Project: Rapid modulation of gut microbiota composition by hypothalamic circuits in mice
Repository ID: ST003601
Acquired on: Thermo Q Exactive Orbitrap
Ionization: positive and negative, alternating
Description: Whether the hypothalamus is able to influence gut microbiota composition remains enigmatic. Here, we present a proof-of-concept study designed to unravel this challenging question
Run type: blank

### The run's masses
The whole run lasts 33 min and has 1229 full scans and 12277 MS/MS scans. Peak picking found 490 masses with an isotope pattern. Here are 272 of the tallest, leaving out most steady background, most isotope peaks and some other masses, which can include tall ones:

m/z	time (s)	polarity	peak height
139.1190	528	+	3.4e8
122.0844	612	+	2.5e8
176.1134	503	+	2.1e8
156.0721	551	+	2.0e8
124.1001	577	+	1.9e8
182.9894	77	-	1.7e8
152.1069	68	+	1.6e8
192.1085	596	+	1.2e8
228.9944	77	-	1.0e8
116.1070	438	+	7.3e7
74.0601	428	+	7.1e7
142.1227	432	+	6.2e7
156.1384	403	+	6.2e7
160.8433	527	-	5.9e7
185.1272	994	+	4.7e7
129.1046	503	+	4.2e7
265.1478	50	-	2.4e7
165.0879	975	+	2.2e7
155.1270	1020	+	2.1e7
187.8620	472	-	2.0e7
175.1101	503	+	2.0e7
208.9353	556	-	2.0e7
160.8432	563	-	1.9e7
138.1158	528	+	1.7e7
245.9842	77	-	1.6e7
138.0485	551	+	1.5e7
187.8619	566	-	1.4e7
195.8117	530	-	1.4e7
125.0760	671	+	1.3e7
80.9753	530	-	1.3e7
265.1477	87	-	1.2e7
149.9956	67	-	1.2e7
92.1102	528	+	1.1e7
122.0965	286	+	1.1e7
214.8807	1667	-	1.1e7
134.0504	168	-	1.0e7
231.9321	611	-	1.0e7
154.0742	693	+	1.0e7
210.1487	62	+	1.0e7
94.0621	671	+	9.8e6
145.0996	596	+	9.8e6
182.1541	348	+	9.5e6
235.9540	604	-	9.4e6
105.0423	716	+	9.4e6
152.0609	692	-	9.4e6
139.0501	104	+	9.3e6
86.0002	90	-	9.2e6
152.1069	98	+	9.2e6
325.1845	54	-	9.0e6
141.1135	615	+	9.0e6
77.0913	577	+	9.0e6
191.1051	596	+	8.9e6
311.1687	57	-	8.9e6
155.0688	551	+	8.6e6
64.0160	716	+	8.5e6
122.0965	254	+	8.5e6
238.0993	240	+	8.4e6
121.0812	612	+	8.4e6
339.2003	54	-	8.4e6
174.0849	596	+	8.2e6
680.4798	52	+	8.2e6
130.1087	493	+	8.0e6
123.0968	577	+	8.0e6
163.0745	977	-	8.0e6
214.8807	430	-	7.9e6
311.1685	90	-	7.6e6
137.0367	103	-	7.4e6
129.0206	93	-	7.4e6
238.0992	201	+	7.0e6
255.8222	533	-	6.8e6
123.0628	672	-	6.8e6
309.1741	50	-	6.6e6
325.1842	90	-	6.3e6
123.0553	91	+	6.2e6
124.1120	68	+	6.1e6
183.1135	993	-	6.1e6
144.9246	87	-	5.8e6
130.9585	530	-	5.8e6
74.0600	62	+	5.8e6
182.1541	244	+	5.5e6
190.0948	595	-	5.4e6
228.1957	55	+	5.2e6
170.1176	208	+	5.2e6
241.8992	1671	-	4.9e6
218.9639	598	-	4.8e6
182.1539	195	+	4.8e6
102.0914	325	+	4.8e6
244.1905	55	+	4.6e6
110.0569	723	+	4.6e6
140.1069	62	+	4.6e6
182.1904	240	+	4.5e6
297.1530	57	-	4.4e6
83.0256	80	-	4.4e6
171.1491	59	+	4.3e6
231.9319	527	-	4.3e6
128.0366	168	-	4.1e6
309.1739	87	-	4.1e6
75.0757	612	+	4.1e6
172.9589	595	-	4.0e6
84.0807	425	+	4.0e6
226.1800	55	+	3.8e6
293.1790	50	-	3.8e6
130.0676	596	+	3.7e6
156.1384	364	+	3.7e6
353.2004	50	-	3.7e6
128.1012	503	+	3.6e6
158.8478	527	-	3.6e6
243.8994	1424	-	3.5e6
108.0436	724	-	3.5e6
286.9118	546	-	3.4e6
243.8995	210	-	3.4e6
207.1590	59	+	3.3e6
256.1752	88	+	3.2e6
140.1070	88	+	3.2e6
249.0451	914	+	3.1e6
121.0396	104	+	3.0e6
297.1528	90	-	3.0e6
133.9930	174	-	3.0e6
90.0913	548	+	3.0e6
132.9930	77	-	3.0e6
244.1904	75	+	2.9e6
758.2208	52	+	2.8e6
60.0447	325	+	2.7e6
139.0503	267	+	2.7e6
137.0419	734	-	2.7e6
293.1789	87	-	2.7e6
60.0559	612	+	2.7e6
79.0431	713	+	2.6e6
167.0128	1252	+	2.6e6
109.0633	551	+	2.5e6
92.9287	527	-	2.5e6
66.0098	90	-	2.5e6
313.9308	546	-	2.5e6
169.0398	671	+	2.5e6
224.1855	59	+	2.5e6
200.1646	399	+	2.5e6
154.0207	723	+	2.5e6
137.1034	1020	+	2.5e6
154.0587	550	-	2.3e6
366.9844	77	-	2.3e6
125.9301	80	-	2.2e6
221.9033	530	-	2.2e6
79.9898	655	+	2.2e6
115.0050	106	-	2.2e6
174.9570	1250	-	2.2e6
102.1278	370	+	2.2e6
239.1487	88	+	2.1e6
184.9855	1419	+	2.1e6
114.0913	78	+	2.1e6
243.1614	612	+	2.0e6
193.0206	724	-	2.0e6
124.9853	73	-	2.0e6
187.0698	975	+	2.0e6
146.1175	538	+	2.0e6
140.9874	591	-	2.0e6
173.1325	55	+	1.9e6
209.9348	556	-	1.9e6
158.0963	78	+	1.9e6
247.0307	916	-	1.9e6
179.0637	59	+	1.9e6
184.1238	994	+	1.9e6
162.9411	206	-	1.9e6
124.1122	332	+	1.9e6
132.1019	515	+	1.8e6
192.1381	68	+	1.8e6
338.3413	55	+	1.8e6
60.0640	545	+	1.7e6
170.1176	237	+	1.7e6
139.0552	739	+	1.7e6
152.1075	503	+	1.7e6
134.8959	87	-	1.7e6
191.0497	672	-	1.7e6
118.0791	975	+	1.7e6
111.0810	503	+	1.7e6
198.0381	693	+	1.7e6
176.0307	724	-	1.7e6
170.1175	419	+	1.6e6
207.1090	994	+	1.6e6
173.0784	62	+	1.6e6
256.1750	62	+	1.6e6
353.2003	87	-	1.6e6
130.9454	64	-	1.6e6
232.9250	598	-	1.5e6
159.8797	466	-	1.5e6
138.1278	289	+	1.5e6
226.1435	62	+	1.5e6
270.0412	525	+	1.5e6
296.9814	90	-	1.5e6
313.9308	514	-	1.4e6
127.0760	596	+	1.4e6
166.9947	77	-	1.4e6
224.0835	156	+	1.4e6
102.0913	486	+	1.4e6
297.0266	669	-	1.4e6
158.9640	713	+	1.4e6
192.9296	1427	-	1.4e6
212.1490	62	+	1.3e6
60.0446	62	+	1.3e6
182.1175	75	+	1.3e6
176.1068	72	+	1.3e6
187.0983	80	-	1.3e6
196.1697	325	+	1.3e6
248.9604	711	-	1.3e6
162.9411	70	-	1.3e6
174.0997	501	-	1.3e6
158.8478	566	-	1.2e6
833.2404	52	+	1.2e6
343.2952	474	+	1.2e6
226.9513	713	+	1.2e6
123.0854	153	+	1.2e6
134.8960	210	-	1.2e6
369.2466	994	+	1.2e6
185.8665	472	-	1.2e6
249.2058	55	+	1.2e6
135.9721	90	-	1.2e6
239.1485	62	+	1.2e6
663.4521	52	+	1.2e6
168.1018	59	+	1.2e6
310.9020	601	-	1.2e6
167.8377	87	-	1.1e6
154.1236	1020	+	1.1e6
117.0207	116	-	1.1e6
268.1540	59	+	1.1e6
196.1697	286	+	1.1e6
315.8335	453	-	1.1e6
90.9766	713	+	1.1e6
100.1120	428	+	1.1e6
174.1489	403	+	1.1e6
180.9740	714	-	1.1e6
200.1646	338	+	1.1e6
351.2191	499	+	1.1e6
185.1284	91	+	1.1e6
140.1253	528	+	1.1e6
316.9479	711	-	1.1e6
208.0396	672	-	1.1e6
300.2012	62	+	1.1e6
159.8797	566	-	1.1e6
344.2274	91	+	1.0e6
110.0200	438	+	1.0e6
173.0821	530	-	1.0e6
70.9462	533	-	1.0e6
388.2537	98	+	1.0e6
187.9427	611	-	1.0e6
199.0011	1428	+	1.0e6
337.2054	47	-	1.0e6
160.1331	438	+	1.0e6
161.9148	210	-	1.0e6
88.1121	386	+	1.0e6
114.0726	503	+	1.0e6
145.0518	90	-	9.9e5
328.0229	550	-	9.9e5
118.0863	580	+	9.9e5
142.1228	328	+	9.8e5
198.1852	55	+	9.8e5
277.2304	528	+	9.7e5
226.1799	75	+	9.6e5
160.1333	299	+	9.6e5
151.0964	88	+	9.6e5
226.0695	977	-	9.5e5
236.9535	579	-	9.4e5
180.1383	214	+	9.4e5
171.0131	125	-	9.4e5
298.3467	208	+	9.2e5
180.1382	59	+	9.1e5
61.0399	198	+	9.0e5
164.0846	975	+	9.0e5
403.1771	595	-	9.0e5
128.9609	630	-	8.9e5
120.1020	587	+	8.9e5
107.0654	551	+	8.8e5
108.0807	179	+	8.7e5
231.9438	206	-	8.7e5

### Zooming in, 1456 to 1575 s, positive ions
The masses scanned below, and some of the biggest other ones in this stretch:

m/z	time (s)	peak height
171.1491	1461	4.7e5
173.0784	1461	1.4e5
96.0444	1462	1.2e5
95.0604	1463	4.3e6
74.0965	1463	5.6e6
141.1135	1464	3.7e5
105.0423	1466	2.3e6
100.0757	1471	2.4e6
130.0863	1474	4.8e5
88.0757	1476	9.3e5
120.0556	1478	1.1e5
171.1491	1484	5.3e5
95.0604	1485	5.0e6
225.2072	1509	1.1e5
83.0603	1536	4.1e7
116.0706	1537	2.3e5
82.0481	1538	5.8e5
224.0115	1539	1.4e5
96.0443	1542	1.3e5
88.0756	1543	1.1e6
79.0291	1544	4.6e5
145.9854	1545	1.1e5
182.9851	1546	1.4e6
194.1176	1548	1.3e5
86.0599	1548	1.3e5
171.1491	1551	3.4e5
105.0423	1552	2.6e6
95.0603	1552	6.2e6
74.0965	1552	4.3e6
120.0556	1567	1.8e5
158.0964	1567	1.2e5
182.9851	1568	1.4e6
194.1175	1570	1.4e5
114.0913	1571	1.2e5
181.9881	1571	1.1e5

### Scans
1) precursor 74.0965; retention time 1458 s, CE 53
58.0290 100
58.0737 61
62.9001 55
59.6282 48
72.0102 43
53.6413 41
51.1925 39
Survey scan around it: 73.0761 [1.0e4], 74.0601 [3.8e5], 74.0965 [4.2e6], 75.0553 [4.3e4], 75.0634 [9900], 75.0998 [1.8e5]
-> Composition C4H12N+; not identified further. A better scan would help confirm this. Some main peaks are unassigned, so the spectrum may be mixed.

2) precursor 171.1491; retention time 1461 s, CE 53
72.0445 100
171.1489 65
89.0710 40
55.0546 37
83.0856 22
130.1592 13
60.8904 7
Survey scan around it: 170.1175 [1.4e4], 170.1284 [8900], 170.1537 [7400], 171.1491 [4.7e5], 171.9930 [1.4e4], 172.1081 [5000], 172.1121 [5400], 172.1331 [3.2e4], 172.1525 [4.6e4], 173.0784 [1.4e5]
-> Ion C9H19N2O+, likely [M+H]+ of C9H18N2O; structure open. (p = 0.88).
Chance of each structure for C9H18N2O [M+H]+: 0.27 3-Cyclohexyl-1,1-dimethylurea, CN(C)C(=O)NC1CCCCC1; 0.73 none of these
Annotated peaks: m/z 55.0546 C4H7+; m/z 72.0445 C3H6NO+; m/z 83.0856 C6H11+; m/z 89.0710 C3H9N2O+; m/z 171.1489 C9H19N2O+ precursor

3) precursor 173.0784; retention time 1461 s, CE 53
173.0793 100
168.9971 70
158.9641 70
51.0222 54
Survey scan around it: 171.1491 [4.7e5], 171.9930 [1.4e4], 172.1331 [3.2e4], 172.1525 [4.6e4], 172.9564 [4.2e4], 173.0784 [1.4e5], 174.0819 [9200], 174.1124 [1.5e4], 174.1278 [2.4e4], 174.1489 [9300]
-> Composition C6H14NaO4+; not identified further. Another ion of the same compound would help confirm this.

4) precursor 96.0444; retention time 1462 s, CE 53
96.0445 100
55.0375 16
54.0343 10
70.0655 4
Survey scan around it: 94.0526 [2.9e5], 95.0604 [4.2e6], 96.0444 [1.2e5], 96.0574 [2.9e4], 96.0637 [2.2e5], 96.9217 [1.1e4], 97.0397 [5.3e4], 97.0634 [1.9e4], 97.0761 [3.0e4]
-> Ion C5H6NO+, likely [M+H]+ of C5H5NO; structure open. The spectrum may be mixed.

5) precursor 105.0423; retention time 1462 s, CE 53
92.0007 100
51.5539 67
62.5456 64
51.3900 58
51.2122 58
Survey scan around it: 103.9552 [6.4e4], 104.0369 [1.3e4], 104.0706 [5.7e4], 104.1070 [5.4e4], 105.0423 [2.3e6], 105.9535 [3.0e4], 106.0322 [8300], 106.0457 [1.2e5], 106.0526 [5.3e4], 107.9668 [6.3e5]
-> Best ion formula, uncertain: C4H6N2Na+. Another ion of the same compound would help confirm this. Some main peaks are unassigned, so the spectrum may be mixed.

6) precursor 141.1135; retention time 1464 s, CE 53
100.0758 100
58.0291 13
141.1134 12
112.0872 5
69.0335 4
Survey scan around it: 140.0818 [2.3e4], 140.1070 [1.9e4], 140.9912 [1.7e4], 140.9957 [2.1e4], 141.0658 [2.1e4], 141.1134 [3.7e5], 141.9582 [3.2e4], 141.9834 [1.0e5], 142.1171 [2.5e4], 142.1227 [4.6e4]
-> Composition C6H13N4+; not identified further.

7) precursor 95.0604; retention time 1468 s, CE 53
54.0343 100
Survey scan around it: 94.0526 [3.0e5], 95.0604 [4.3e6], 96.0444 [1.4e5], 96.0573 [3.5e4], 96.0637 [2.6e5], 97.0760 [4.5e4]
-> Composition C5H7N2+; not identified further. (p = 1.00).
Annotated peaks: m/z 54.0343 C3H4N+

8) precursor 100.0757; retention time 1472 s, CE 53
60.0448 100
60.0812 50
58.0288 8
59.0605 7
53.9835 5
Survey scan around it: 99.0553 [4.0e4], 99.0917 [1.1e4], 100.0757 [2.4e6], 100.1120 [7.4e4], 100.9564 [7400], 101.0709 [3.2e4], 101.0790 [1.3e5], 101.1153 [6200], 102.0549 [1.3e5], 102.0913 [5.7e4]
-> Composition C5H10NO+; not identified further. (p = 1.00).
Annotated peaks: m/z 58.0288 C2H4NO+; m/z 60.0448 C2H6NO+

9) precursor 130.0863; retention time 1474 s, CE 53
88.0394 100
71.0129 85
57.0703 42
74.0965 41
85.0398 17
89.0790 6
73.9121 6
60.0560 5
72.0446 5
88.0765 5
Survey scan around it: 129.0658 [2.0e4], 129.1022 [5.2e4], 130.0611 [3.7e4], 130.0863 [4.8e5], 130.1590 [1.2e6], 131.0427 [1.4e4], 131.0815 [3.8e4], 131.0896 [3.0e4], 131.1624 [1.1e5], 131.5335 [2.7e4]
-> Ion C6H12NO2+, likely [M+H]+ of C6H11NO2; structure open. (p = 0.93).
Chance of each structure for C6H11NO2 [M+H]+: 0.09 CC(C)NC(=O)C=CO (in silico); 0.03 3-propoxyprop-2-enamide, CCCOC=CC(N)=O; 0.03 3-hydroxy-N-propylprop-2-enamide, CCCNC(=O)C=CO; 0.85 none of these
Annotated peaks: m/z 57.0703 C4H9+; m/z 71.0129 C3H3O2+; m/z 72.0446 C3H6NO+; m/z 74.0965 C4H12N+; m/z 88.0394 C3H6NO2+; m/z 88.0765 C4H10NO+

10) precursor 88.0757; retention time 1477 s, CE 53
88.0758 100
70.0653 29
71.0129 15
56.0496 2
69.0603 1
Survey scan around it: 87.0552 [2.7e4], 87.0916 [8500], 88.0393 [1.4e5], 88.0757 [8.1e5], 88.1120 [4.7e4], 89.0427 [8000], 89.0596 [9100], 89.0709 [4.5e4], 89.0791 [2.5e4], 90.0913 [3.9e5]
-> Ion C4H10NO+, likely [M+H]+ of C4H9NO; structure open. (p = 0.96).
Chance of each structure for C4H9NO [M+H]+: 0.29 2-(1-Aziridinyl)ethanol, OCCN1CC1; 0.09 Morpholine, C1COCCN1; 0.08 N-butan-2-ylidenehydroxylamine, CCC(C)=NO; 0.08 butanal oxime, CCCC=NO; 0.46 none of these
Annotated peaks: m/z 56.0496 C3H6N+; m/z 70.0653 C4H8N+; m/z 88.0758 C4H10NO+ precursor

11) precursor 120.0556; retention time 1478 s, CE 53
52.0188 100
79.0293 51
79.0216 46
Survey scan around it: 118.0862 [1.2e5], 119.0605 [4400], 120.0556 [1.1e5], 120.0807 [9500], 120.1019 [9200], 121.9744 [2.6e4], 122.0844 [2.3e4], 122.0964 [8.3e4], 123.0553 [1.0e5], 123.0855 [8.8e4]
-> Composition C6H6N3+; not identified further. (p = 1.00).
Annotated peaks: m/z 52.0188 C3H2N+; m/z 79.0293 C4H3N2+

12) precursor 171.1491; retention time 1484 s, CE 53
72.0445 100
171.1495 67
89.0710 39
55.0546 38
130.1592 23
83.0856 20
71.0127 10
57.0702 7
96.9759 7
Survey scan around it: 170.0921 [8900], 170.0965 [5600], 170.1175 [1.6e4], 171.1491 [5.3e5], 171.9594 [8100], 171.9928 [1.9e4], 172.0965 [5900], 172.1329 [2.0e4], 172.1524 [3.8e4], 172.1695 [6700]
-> Ion C9H19N2O+, likely [M+H]+ of C9H18N2O; structure open. (p = 0.93).
Chance of each structure for C9H18N2O [M+H]+: 0.44 3-Cyclohexyl-1,1-dimethylurea, CN(C)C(=O)NC1CCCCC1; 0.56 none of these
Annotated peaks: m/z 55.0546 C4H7+; m/z 57.0702 C4H9+; m/z 72.0445 C3H6NO+; m/z 83.0856 C6H11+; m/z 89.0710 C3H9N2O+; m/z 171.1495 C9H19N2O+ precursor

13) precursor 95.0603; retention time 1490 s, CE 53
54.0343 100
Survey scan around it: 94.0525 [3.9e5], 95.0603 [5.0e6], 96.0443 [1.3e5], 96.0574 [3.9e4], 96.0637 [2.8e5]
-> Composition C5H7N2+; not identified further. (p = 1.00).
Annotated peaks: m/z 54.0343 C3H4N+

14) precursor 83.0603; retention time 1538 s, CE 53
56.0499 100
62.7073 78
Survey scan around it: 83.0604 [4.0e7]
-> Composition C4H7N2+; not identified further. A better scan would help confirm this. (p = 0.98).
Chance of each structure for C4H6N2 [M+H]+: 0.19 Fomepizole, Cc1cn[nH]c1; 0.05 1-Methylimidazole, Cn1ccnc1; 0.76 none of these
Annotated peaks: m/z 56.0499 C3H6N+

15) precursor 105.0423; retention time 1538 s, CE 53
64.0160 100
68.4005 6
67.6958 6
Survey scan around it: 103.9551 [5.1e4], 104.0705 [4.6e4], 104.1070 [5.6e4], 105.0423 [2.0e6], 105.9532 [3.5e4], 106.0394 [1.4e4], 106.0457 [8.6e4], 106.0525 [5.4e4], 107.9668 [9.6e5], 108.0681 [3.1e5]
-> Composition C4H6N2Na+; not identified further. Another ion of the same compound would help confirm this. (p = 0.97).
Annotated peaks: m/z 64.0160 C2H3NNa+

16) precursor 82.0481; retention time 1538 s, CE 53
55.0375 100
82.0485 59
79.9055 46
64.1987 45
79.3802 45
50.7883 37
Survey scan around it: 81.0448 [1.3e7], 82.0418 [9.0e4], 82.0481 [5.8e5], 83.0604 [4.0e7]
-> Composition C4H5N2+; not identified further. The selected precursor is its M+1 isotope peak.

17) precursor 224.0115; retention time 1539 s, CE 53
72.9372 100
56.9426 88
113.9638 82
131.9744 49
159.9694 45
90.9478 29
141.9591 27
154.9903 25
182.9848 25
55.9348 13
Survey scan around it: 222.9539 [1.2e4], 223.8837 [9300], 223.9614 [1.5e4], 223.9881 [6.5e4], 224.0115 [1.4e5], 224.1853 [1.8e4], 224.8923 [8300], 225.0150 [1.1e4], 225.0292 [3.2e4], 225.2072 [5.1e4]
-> Likely inorganic or metal-containing ion. (p = 0.80)

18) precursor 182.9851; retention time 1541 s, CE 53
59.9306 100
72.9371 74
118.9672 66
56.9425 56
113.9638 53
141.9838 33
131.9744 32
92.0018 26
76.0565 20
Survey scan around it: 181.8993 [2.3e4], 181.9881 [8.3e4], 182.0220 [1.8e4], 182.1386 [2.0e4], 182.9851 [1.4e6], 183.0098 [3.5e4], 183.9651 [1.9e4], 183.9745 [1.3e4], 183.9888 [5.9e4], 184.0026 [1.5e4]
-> Likely inorganic or metal-containing ion. (p = 0.80)

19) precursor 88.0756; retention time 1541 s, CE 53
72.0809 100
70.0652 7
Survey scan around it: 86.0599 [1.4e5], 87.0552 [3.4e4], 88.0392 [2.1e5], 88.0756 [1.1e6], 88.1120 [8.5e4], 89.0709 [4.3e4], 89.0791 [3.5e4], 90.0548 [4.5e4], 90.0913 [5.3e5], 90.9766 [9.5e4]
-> Composition C4H10NO+; not identified further.

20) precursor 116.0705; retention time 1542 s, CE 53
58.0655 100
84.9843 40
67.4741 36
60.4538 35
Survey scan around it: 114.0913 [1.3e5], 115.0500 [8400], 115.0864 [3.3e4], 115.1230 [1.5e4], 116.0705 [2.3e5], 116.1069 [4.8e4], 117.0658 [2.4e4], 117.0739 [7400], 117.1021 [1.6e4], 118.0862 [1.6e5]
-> Composition C5H10NO2+; not identified further. A better scan would help confirm this. Some main peaks are unassigned, so the spectrum may be mixed.

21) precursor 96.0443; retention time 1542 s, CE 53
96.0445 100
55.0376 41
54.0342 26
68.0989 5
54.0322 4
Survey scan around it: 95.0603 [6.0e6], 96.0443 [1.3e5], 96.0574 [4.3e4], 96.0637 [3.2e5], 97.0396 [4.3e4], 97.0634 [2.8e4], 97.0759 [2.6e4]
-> Composition C5H6NO+; not identified further. A better scan would help confirm this. The spectrum may be mixed.

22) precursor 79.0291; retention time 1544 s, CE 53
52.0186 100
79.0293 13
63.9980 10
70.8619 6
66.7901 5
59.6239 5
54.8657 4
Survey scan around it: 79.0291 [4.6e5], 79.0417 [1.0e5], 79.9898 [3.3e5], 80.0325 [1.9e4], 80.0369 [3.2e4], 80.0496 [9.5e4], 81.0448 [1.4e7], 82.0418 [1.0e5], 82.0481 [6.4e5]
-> Ion C4H3N2+, likely [M+H]+ of C4H2N2; structure open. (p = 0.93).
Chance of each structure for C4H2N2 [M+H]+: 0.21 fumaronitrile, N#CC=CC#N; 0.79 none of these
Annotated peaks: m/z 52.0186 C3H2N+; m/z 79.0293 C4H3N2+ precursor

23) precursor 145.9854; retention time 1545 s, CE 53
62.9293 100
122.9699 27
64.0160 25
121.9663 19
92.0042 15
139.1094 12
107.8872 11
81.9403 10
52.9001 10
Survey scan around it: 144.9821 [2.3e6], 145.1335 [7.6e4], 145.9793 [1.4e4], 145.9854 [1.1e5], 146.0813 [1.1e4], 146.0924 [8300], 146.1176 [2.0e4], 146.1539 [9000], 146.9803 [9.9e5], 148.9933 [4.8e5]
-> Likely inorganic or metal-containing ion. (p = 0.80)

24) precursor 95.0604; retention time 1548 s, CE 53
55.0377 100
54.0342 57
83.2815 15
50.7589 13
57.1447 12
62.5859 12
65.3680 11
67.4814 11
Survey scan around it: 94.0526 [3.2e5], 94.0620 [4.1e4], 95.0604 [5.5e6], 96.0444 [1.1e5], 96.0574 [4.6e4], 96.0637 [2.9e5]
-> Composition C5H7N2+; not identified further. Some main peaks are unassigned, so the spectrum may be mixed.

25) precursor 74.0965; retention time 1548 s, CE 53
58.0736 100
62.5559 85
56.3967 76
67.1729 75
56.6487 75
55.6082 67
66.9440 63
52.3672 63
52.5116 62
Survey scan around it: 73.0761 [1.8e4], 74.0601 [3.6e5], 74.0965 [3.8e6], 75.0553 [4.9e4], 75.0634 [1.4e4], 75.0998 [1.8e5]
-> Composition C4H12N+; not identified further. A better scan would help confirm this. Some main peaks are unassigned, so the spectrum may be mixed.

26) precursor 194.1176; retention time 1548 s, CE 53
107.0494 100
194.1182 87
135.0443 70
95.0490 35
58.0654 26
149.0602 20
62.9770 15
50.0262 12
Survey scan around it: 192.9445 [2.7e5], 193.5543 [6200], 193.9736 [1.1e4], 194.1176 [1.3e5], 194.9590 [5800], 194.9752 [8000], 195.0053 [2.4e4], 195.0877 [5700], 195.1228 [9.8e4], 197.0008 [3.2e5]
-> Mass differences fit C2H7N to 149.0602, C3H9N to 135.0443. Formula: undetermined. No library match.

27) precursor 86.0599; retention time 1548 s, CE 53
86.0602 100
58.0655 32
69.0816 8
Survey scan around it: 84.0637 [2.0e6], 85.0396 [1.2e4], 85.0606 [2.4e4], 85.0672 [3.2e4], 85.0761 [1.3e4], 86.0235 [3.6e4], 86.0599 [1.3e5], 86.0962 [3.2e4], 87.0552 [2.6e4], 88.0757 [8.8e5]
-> Composition C4H8NO+; not identified further. A better scan would help confirm this. (p = 0.96).
Chance of each structure: 0.19 1,3-dimethylaziridin-2-one, CC1C(=O)N1C as [M+H]+; 0.05 1,1-dimethylaziridin-1-ium-2-one, C[N+]1(C)CC1=O as [M]+; 0.04 3-ethylaziridin-2-one, CCC1NC1=O as [M+H]+; 0.72 none of these
Annotated peaks: m/z 58.0655 C3H8N+; m/z 86.0602 C4H8NO+ precursor

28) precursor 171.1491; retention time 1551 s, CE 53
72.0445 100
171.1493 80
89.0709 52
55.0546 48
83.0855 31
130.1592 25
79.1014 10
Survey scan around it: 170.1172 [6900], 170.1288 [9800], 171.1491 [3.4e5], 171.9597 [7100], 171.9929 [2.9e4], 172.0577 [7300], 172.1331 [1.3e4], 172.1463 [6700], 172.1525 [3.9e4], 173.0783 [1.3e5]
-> Ion C9H19N2O+, likely [M+H]+ of C9H18N2O; structure open. (p = 0.87).
Chance of each structure for C9H18N2O [M+H]+: 0.27 3-Cyclohexyl-1,1-dimethylurea, CN(C)C(=O)NC1CCCCC1; 0.73 none of these
Annotated peaks: m/z 55.0546 C4H7+; m/z 72.0445 C3H6NO+; m/z 83.0855 C6H11+; m/z 89.0709 C3H9N2O+; m/z 171.1493 C9H19N2O+ precursor

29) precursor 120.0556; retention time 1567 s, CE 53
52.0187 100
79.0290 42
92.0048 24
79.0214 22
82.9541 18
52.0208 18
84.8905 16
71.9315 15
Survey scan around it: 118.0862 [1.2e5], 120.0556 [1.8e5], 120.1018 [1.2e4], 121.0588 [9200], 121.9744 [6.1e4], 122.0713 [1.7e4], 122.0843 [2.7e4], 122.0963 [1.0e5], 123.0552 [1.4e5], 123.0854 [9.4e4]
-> Composition C6H6N3+; not identified further. A better scan would help confirm this. (p = 0.96).
Annotated peaks: m/z 52.0187 C3H2N+; m/z 79.0290 C4H3N2+

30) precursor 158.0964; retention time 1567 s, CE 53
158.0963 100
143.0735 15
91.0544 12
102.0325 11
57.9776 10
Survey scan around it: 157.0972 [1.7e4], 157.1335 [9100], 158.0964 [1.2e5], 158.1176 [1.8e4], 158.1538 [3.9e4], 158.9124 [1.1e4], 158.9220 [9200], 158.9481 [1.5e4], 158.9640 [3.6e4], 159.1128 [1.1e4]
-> Best ion formula, uncertain: C11H12N+. (p = 0.89).
Chance of each structure: 0.18 9-methyl-1H-1-benzazepine, Cc1cccc2c1NC=CC=C2 as [M+H]+; 0.11 6-methyl-1a,7b-dihydro-1H-cyclopropa[c]quinoline, Cc1ccc2c(c1)C1CC1C=N2 as [M+H]+; 0.11 6-methyl-2-azabicyclo[5.4.0]undeca-1,3,4,8,10-pentaene, CC1C=C=CN=C2C=CC=CC21 as [M+H]+; 0.08 Cc1ccc2ccccc2[n+]1C as [M]+; 0.52 none of these
Annotated peaks: m/z 91.0544 C7H7+; m/z 143.0735 C10H9N+•; m/z 158.0963 C11H12N+ precursor

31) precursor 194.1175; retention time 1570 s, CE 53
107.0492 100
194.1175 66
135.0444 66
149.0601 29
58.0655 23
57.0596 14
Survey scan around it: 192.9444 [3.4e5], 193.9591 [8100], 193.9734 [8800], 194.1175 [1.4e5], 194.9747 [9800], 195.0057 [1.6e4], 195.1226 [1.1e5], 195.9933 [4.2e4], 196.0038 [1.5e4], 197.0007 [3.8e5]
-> Mass differences fit C2H7N to 149.0601, C3H9N to 135.0444. Formula: undetermined. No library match.

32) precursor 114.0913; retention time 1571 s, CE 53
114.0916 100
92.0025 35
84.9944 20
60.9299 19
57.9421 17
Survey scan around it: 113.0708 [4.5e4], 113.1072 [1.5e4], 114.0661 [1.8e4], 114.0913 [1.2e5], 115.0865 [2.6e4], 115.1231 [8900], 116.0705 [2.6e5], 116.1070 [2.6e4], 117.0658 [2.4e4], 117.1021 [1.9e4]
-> Composition C6H12NO+; not identified further. Another ion of the same compound would help confirm this.

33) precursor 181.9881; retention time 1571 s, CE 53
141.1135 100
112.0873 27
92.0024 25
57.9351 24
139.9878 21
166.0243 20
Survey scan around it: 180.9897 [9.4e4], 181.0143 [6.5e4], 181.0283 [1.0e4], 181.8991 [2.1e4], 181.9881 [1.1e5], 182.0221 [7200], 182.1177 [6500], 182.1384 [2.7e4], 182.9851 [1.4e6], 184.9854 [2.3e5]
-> Formula: undetermined. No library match.

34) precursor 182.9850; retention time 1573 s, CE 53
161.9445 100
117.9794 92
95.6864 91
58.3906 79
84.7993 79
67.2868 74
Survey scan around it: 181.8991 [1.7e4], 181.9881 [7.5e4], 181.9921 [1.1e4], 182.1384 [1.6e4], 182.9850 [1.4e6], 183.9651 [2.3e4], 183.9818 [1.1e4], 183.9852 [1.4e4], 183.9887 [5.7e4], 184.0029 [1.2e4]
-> Likely inorganic or metal-containing ion. A better scan would help confirm this. (p = 0.78)

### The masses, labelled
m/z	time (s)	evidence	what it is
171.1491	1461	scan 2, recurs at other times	probably C9H18N2O [M+H]+ (perhaps background, or a peak's tail)
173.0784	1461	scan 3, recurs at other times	probably C6H14NaO4+ (perhaps background, or a peak's tail)
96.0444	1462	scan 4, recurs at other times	probably C5H5NO [M+H]+ (the spectrum may be mixed) (perhaps background, or a peak's tail)
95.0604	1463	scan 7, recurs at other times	C5H7N2+ (perhaps background, or a peak's tail)
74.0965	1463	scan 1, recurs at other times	probably C4H12N+ (the spectrum may be mixed) (perhaps background, or a peak's tail)
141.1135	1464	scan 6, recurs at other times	probably C6H13N4+ (perhaps background, or a peak's tail)
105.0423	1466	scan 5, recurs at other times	tentatively C4H6N2Na+ (the spectrum may be mixed) (perhaps background, or a peak's tail)
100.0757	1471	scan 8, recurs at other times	C5H10NO+ (perhaps background, or a peak's tail)
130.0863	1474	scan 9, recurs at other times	probably C6H11NO2 [M+H]+ (perhaps background, or a peak's tail)
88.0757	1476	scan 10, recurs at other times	probably C4H9NO [M+H]+ (perhaps background, or a peak's tail)
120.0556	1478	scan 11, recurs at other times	C6H6N3+ (perhaps background, or a peak's tail)
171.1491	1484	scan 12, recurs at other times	probably C9H18N2O [M+H]+ (perhaps background, or a peak's tail)
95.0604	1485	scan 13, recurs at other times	C5H7N2+ (perhaps background, or a peak's tail)
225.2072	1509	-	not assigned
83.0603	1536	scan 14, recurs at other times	probably C4H7N2+ (perhaps background, or a peak's tail)
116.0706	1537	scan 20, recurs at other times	probably C5H10NO2+ (the spectrum may be mixed) (perhaps background, or a peak's tail)
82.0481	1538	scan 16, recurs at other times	perhaps an isotope peak of C4H5N2+ (perhaps background, or a peak's tail)
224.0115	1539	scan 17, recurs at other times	probably an inorganic or metal-containing ion (perhaps background, or a peak's tail)
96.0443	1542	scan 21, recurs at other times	probably C5H6NO+ (the spectrum may be mixed) (perhaps background, or a peak's tail)
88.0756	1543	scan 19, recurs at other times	probably C4H10NO+ (perhaps background, or a peak's tail)
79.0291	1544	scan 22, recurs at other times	probably C4H2N2 [M+H]+ (perhaps background, or a peak's tail)
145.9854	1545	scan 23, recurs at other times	probably an inorganic or metal-containing ion (perhaps background, or a peak's tail)
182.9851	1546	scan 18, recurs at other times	probably an inorganic or metal-containing ion (perhaps background, or a peak's tail)
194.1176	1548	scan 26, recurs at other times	not assigned (perhaps background, or a peak's tail)
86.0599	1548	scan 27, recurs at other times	probably C4H8NO+ (perhaps background, or a peak's tail)
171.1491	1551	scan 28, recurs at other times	probably C9H18N2O [M+H]+ (perhaps background, or a peak's tail)
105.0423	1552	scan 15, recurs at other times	probably C4H6N2Na+ (perhaps background, or a peak's tail)
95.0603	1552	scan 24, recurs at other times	probably C5H7N2+ (the spectrum may be mixed) (perhaps background, or a peak's tail)
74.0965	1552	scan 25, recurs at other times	probably C4H12N+ (the spectrum may be mixed) (perhaps background, or a peak's tail)
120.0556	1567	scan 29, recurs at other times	probably C6H6N3+ (perhaps background, or a peak's tail)
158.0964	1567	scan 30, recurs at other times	tentatively C11H12N+ (perhaps background, or a peak's tail)
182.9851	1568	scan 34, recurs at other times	probably an inorganic or metal-containing ion (perhaps background, or a peak's tail)
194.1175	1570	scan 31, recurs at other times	not assigned (perhaps background, or a peak's tail)
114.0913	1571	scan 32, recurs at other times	probably C6H12NO+ (perhaps background, or a peak's tail)
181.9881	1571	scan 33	not assigned